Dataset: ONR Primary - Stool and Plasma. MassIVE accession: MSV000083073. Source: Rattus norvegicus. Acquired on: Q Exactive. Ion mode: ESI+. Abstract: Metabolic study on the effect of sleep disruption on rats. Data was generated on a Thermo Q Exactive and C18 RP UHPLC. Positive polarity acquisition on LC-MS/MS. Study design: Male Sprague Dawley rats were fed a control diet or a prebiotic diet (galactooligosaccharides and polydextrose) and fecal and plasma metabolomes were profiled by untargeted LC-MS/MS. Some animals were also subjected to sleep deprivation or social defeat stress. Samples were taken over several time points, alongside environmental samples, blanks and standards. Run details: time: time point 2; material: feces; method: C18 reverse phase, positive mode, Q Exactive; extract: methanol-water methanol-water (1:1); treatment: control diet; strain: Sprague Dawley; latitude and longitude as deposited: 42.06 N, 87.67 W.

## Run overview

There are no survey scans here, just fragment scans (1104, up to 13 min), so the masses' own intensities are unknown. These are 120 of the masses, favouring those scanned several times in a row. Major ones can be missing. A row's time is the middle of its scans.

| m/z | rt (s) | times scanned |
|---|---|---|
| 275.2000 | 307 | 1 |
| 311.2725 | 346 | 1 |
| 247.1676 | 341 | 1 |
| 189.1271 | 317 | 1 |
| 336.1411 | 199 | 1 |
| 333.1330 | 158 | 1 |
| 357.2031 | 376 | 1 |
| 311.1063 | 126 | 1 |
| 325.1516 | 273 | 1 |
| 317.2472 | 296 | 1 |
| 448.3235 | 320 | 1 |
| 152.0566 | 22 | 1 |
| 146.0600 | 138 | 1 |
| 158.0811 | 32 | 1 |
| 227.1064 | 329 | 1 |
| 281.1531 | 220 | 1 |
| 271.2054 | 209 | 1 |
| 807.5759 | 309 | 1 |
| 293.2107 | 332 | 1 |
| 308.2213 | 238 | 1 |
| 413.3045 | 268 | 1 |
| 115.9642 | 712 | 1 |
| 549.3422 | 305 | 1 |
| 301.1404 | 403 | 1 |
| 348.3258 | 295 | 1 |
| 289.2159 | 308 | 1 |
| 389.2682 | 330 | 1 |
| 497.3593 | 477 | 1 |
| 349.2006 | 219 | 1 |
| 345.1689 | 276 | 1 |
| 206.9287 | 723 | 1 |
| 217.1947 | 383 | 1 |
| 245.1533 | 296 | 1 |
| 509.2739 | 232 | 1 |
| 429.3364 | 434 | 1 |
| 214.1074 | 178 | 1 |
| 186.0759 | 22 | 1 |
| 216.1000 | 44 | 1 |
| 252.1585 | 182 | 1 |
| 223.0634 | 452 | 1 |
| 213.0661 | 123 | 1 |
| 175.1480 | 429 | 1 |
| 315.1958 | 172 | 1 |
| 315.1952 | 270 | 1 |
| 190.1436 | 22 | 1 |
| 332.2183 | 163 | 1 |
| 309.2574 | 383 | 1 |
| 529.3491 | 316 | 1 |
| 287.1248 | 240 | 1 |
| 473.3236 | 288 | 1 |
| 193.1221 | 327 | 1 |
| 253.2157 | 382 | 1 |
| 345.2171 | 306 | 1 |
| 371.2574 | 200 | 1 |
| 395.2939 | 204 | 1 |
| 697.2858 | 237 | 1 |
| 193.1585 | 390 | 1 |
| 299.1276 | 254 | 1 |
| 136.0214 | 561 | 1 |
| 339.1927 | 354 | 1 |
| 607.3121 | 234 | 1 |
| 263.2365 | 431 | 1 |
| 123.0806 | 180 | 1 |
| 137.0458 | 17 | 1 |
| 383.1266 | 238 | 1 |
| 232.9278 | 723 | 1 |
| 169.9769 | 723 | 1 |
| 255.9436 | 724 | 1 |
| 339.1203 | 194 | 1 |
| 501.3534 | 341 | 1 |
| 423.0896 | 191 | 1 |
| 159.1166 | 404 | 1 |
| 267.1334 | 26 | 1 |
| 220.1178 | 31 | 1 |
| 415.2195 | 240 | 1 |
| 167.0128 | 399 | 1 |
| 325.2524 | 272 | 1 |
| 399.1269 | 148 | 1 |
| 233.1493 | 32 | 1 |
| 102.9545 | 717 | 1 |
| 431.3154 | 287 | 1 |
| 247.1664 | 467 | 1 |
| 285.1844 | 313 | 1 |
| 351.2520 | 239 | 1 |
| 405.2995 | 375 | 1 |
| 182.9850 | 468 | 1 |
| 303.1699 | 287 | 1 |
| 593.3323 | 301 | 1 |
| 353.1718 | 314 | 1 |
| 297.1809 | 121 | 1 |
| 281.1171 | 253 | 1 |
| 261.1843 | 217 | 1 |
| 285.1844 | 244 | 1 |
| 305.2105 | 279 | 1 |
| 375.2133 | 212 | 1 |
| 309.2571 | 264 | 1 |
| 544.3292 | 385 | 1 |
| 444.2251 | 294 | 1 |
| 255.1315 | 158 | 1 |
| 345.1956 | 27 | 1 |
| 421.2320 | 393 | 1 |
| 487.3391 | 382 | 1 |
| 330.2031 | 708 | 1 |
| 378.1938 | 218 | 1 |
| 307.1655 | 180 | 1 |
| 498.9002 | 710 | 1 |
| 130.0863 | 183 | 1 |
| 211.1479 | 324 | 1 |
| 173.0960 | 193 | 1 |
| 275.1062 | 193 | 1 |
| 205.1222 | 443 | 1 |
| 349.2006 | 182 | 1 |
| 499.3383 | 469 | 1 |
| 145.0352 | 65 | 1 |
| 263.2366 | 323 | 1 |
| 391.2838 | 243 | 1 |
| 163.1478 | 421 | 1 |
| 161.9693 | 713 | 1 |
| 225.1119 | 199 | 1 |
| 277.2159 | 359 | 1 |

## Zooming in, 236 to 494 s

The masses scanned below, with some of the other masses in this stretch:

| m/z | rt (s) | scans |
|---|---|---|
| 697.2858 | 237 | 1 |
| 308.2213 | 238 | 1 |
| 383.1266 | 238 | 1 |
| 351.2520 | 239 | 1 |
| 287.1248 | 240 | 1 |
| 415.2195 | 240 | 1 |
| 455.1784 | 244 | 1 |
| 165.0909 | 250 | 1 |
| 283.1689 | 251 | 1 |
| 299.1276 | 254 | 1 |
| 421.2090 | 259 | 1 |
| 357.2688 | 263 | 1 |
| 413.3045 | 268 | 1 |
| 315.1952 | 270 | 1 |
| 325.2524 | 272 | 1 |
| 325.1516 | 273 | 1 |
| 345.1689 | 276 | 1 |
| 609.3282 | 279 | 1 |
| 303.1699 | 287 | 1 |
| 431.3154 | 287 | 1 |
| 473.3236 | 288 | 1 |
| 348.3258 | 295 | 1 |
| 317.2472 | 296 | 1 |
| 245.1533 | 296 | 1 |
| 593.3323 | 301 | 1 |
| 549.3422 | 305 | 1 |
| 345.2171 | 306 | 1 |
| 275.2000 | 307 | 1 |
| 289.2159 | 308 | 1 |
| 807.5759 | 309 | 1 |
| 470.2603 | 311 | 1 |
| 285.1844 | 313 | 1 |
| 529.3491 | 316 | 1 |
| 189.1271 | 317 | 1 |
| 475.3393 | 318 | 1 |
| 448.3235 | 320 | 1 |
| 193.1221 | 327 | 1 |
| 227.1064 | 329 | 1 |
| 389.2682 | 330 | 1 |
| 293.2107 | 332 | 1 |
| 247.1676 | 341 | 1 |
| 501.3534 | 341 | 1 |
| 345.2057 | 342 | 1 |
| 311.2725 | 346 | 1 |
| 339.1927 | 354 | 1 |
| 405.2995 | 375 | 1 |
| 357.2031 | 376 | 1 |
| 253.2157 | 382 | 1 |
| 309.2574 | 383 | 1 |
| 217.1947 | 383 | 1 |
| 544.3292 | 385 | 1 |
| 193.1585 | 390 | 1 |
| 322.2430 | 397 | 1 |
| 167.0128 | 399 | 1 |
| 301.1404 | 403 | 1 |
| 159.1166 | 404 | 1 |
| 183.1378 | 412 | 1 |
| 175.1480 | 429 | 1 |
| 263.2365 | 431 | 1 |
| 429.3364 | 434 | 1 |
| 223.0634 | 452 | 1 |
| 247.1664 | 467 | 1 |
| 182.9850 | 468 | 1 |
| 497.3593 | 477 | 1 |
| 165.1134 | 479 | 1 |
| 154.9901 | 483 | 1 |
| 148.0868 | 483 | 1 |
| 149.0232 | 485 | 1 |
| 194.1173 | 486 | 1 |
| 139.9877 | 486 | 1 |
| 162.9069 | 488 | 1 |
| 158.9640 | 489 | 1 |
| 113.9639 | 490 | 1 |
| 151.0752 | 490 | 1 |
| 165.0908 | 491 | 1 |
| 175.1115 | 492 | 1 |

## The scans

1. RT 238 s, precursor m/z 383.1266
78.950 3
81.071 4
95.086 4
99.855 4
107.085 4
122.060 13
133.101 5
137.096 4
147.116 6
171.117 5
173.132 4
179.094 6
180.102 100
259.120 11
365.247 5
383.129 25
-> Candidate ion formulas, none certain: C17H23N2O6S+, score 0.52; C20H20ClN4O2+, score 0.47. The first would be C17H22N2O6S as [M+H]+. Under C17H23N2O6S+: fragments: 180.102 C10H14NO2+, 171.117 C13H15+, 147.116 C11H15+, 137.096 C9H13O+, 133.101 C10H13+, 122.060 C7H8NO+, 95.086 C7H11+, 81.071 C6H9+.

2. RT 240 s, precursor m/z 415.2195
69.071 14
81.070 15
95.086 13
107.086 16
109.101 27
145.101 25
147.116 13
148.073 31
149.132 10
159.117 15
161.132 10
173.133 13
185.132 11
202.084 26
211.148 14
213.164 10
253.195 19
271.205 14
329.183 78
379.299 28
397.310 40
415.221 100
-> Small ions: 173.133 C13H17+, 159.117 C12H15+, 149.132 C11H17+, 145.101 C11H13+, 109.101 C8H13+, 107.086 C8H11+, 95.086 C7H11+, 81.070 C6H9+.

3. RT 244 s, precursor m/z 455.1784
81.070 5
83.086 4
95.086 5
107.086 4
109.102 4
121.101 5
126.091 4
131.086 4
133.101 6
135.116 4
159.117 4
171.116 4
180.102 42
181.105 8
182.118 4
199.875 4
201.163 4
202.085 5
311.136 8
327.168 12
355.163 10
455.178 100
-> Best ion formula, uncertain: C22H28N2NaO7+. Another ion of the same compound would help confirm this.
Peaks:
  455.178 precursor
  355.163 C18H24N2NaO4+
  327.168 C17H24N2NaO3+
  311.136 C16H20N2NaO3+
  202.085 C10H13NNaO2+
  201.163 C15H21+
  182.118 C10H16NO2+
  180.102 C10H14NO2+
  171.116 C13H15+
  159.117 C12H15+
  135.116 C10H15+
  133.101 C10H13+
  131.086 C10H11+
  126.091 C7H12NO+
  121.101 C9H13+
  109.102 C8H13+
  107.086 C8H11+
  95.086 C7H11+
  83.086 C6H11+
  81.070 C6H9+

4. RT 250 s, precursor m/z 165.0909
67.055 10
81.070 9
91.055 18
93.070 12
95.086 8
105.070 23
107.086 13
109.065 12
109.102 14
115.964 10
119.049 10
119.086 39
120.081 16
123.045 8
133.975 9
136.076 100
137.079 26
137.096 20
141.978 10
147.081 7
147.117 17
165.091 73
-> Precursor loses CO to 137.096, CH2O2 to 119.086, C2H6O to 119.049, C2H4O2 to 105.070. Small ions: 137.096 C9H13O+, 136.076 C8H10NO+, 120.081 C8H10N+, 119.086 C9H11+, 109.102 C8H13+, 109.065 C7H9O+, 107.086 C8H11+, 105.070 C8H9+, 95.086 C7H11+, 93.070 C7H9+, 91.055 C7H7+, 81.070 C6H9+. Commonly read as 136.076 (tyrosine immonium), 120.081 (phenylalanine immonium), 91.055 (benzyl or tropylium), though other structures fit.

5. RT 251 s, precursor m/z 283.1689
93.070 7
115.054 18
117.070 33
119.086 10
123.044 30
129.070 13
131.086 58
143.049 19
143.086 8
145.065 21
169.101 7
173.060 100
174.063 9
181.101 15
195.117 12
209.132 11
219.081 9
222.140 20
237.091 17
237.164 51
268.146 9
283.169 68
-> The ion is C19H23O2+. A better scan would help confirm this.
Peaks:
  283.169 precursor
  237.164 C18H21+ (CH2O2 lost)
  222.140 C17H18+•
  209.132 C16H17+ (C3H6O2 lost)
  195.117 C15H15+ (C4H8O2 lost)
  181.101 C14H13+
  173.060 C11H9O2+
  169.101 C13H13+
  145.065 C10H9O+
  143.086 C11H11+
  143.049 C10H7O+
  131.086 C10H11+
  129.070 C10H9+
  123.044 C7H7O2+
  119.086 C9H11+
  117.070 C9H9+
  115.054 C9H7+
  93.070 C7H9+

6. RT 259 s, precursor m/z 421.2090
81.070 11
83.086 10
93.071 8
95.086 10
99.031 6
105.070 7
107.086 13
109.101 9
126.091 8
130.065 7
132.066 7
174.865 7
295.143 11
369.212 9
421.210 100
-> Ion C23H30N2NaO4+, likely [M+Na]+ of C23H30N2O4; structure open. Another ion of the same compound would help confirm this.
Peaks:
  421.210 precursor
  295.143 C16H20N2NaO2+
  132.066 C5H10NO3+
  130.065 C9H8N+
  126.091 C7H12NO+
  109.101 C8H13+
  107.086 C8H11+
  105.070 C8H9+
  95.086 C7H11+
  93.071 C7H9+
  83.086 C6H11+
  81.070 C6H9+

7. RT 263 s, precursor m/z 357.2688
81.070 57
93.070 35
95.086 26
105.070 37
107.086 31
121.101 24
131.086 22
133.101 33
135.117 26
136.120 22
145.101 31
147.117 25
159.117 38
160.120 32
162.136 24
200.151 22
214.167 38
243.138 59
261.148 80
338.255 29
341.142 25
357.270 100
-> Small ions: 147.117 C11H15+, 145.101 C11H13+, 135.117 C10H15+, 133.101 C10H13+, 131.086 C10H11+, 121.101 C9H13+, 107.086 C8H11+, 105.070 C8H9+, 95.086 C7H11+, 93.070 C7H9+, 81.070 C6H9+.

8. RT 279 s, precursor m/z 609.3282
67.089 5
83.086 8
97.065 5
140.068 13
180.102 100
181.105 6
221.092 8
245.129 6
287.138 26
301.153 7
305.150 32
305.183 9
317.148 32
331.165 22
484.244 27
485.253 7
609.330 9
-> Best ion formula, uncertain: C33H45N4O7+. Likely class: Tetrapyrroles and derivatives.
Peaks:
  609.330 precursor
  485.253 C28H37O7+
  484.244 C26H34N3O6+
  331.165 C18H23N2O4+
  317.148 C14H23NO7+•
  305.150 C16H21N2O4+
  287.138 C13H21NO6+•
  245.129 C14H17N2O2+
  221.092 C11H13N2O3+
  180.102 C10H14NO2+
  97.065 C6H9O+
  83.086 C6H11+
Candidates for C33H44N4O7 [M+H]+, with the chance of each:
  CCC1=C(C)C(Cc2[nH]c(Cc3[nH]c(CC4NC(=O)C(C)=C4CCO)c(C)c3CCC(=O)O)c(CCC(=O)O)c2C)NC1=O 13%
  other 87%

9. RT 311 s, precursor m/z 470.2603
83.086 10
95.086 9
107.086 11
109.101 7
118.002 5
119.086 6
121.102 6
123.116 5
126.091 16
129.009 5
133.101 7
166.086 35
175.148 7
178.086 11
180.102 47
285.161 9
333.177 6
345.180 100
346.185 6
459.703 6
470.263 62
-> Small ions: 133.101 C10H13+, 126.091 C7H12NO+, 119.086 C9H11+, 109.101 C8H13+, 107.086 C8H11+, 95.086 C7H11+, 83.086 C6H11+.

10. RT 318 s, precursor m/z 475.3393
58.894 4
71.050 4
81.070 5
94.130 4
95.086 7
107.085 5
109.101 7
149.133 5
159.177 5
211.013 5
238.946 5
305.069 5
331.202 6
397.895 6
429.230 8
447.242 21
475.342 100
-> Small ions: 149.133 C11H17+, 109.101 C8H13+, 107.085 C8H11+, 95.086 C7H11+, 81.070 C6H9+.

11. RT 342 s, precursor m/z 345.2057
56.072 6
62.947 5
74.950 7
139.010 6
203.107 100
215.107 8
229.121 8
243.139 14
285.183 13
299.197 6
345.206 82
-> Best ion formula, uncertain: C21H29O4+. Another ion of the same compound would help confirm this.
Peaks:
  345.206 precursor
  243.139 C16H19O2+
  215.107 C14H15O2+
  203.107 C13H15O2+

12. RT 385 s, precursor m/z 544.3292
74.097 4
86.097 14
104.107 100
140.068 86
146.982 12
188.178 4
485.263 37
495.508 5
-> Small ions: 104.107 C5H14NO+, 86.097 C5H12N+. Commonly read as 104.107 (choline), though other structures fit.

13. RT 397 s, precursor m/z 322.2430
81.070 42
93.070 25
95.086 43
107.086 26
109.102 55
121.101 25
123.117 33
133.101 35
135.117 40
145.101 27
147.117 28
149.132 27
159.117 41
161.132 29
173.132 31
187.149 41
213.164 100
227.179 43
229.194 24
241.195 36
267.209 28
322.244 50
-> Small ions: 121.101 C9H13+, 109.102 C8H13+, 107.086 C8H11+, 95.086 C7H11+, 93.070 C7H9+, 81.070 C6H9+.

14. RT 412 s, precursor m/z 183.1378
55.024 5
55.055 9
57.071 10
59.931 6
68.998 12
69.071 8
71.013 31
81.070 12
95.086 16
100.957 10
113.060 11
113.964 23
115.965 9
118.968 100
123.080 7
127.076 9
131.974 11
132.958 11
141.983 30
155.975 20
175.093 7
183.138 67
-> Best ion formula, uncertain: C11H19O2+. Much of the strong signal is not assigned to this ion.

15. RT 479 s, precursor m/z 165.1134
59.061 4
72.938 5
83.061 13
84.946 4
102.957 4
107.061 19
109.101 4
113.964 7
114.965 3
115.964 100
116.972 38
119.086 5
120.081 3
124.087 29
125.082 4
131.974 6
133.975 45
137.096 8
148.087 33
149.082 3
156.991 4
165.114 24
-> Best ion formula, uncertain: C8H13N4+. Much of the strong signal is not assigned to this ion.

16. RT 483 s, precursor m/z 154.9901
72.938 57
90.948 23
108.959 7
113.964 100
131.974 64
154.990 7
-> Likely inorganic or metal-containing ion.

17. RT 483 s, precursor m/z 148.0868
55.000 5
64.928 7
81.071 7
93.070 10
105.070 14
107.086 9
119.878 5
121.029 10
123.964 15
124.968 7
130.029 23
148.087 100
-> The ion is C8H10N3+. A better scan would help confirm this.

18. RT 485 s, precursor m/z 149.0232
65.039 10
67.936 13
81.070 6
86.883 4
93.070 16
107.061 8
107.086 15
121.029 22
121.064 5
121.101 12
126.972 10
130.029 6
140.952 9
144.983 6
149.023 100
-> Best ion formula, uncertain: C8H5O3+.

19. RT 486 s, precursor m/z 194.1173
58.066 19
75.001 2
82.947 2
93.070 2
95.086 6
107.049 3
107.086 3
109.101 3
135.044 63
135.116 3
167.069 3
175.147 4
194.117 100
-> [M]+ of C11H16NO2; best candidate, uncertain: (4-carboxyphenyl)methyl-trimethylazanium, C[N+](C)(C)Cc1ccc(C(=O)O)cc1.
Peaks:
  194.117 precursor
  135.116 C10H15+ (CHNO2 lost)
  135.044 C8H7O2+ (C3H9N lost)
  109.101 C8H13+ (C3H3NO2 lost)
  107.086 C8H11+ (C3H5NO2 lost)
  107.049 C7H7O+ (C4H9NO lost)
  95.086 C7H11+ (C4H5NO2 lost)
  58.066 C3H8N+
Candidates for C11H16NO2 [M]+, with the chance of each:
  (4-carboxyphenyl)methyl-trimethylazanium, C[N+](C)(C)Cc1ccc(C(=O)O)cc1 56%
  (3-carboxyphenyl)methyl-trimethylazanium, C[N+](C)(C)Cc1cccc(C(=O)O)c1 6%
  other 38%

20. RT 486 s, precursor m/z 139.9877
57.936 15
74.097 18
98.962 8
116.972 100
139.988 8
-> Likely inorganic or metal-containing ion.

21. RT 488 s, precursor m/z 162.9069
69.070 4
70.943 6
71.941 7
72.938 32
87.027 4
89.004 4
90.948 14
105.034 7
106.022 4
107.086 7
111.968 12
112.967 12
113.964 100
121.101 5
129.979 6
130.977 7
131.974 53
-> Likely inorganic or metal-containing ion.

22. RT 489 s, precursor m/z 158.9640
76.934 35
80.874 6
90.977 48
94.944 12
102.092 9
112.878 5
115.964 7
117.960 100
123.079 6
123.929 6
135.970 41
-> Likely salt cluster ion.

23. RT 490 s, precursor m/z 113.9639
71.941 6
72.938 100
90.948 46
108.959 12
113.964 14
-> Likely iron adduct ion: FeC2H4NO+.

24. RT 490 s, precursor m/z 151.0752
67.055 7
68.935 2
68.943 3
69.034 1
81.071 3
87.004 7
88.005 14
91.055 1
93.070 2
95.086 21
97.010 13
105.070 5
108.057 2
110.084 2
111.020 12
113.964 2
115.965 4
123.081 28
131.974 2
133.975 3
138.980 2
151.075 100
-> The ion is C9H11O2+. A better scan would help confirm this.
Peaks:
  151.075 precursor
  123.081 C8H11O+ (CO lost)
  105.070 C8H9+ (CH2O2 lost)
  95.086 C7H11+ (C2O2 lost)
  93.070 C7H9+ (C2H2O2 lost)
  91.055 C7H7+ (C2H4O2 lost)
  81.071 C6H9+ (C3H2O2 lost)
  69.034 C4H5O+ (C5H6O lost)
  67.055 C5H7+ (C4H4O2 lost)

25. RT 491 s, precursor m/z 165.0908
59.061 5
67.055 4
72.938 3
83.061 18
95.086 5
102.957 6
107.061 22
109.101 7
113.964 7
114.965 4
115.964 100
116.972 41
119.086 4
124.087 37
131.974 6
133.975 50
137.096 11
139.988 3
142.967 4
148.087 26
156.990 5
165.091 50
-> Best ion formula, uncertain: C10H13O2+. Much of the strong signal is not assigned to this ion.

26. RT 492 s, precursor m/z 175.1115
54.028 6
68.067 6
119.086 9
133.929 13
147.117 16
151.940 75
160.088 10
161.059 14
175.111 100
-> Best ion formula, uncertain: C12H15O+.

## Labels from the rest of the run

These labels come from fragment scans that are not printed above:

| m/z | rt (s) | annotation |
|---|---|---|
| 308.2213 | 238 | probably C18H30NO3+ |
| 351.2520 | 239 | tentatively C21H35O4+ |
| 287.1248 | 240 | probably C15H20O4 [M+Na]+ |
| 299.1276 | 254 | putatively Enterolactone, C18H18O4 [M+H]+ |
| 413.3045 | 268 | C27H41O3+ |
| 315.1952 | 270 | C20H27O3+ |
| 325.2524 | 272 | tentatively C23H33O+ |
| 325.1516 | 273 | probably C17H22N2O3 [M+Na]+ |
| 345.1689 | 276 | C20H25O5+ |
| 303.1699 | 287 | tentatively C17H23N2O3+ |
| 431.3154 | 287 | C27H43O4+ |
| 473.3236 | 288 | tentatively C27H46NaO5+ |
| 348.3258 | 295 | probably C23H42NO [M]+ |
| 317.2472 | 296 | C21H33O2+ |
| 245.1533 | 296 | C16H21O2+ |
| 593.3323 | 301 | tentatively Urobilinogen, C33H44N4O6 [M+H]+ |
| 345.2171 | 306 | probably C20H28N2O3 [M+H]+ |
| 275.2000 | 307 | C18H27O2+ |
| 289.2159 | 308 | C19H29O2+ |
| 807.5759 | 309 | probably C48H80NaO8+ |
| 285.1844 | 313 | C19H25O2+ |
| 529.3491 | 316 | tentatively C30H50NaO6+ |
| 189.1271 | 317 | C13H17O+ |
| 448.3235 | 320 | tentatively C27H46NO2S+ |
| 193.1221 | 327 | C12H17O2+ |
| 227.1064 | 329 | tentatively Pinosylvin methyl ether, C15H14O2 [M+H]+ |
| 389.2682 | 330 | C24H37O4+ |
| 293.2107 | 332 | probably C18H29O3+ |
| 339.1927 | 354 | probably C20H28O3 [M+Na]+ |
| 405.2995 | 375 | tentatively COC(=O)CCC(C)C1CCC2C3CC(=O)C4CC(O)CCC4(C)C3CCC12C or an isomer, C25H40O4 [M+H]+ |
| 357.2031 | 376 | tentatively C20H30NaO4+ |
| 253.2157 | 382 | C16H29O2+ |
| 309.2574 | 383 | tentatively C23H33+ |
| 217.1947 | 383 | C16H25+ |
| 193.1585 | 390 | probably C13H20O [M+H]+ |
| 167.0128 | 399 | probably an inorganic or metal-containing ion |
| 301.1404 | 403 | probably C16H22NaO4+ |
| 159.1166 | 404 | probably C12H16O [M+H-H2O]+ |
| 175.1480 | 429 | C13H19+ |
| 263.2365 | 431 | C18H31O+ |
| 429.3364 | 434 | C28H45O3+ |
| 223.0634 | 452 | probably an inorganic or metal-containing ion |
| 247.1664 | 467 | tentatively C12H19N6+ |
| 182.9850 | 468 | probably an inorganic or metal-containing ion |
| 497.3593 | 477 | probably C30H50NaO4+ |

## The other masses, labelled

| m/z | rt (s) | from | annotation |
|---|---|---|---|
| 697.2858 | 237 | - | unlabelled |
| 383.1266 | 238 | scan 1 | unlabelled |
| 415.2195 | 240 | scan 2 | unlabelled |
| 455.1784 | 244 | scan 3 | tentatively C22H28N2NaO7+ |
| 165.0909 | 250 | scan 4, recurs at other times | unlabelled (perhaps background, or a peak's tail) |
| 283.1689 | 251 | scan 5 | probably C19H23O2+ |
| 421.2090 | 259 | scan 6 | probably C23H30N2O4 [M+Na]+ |
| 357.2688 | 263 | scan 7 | unlabelled |
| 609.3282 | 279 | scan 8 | tentatively C33H45N4O7+ |
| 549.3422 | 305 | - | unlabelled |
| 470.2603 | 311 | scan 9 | unlabelled |
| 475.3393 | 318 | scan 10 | unlabelled |
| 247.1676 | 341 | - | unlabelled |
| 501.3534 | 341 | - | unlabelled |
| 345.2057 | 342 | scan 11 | tentatively C21H29O4+ |
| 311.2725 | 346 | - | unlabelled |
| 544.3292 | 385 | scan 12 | unlabelled |
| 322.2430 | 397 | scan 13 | unlabelled |
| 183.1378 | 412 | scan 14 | tentatively C11H19O2+ (the spectrum may be mixed) |
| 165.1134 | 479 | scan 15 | tentatively C8H13N4+ (the spectrum may be mixed) |
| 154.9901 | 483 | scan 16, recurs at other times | probably an inorganic or metal-containing ion (perhaps background, or a peak's tail) |
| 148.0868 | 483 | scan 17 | probably C8H10N3+ |
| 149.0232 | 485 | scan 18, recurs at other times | tentatively C8H5O3+ (perhaps background, or a peak's tail) |
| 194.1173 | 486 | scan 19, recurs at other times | tentatively (4-carboxyphenyl)methyl-trimethylazanium, C11H16NO2 [M]+, usually a lab contaminant (perhaps background, or a peak's tail) |
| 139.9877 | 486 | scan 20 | probably an inorganic or metal-containing ion |
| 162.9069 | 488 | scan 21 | probably an inorganic or metal-containing ion |
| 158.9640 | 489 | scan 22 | probably a salt cluster ion |
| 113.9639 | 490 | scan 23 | probably an iron adduct ion |
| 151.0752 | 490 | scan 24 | probably C9H11O2+ |
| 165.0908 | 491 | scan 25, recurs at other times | tentatively C10H13O2+ (the spectrum may be mixed) (perhaps background, or a peak's tail) |
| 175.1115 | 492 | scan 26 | tentatively C12H15O+ |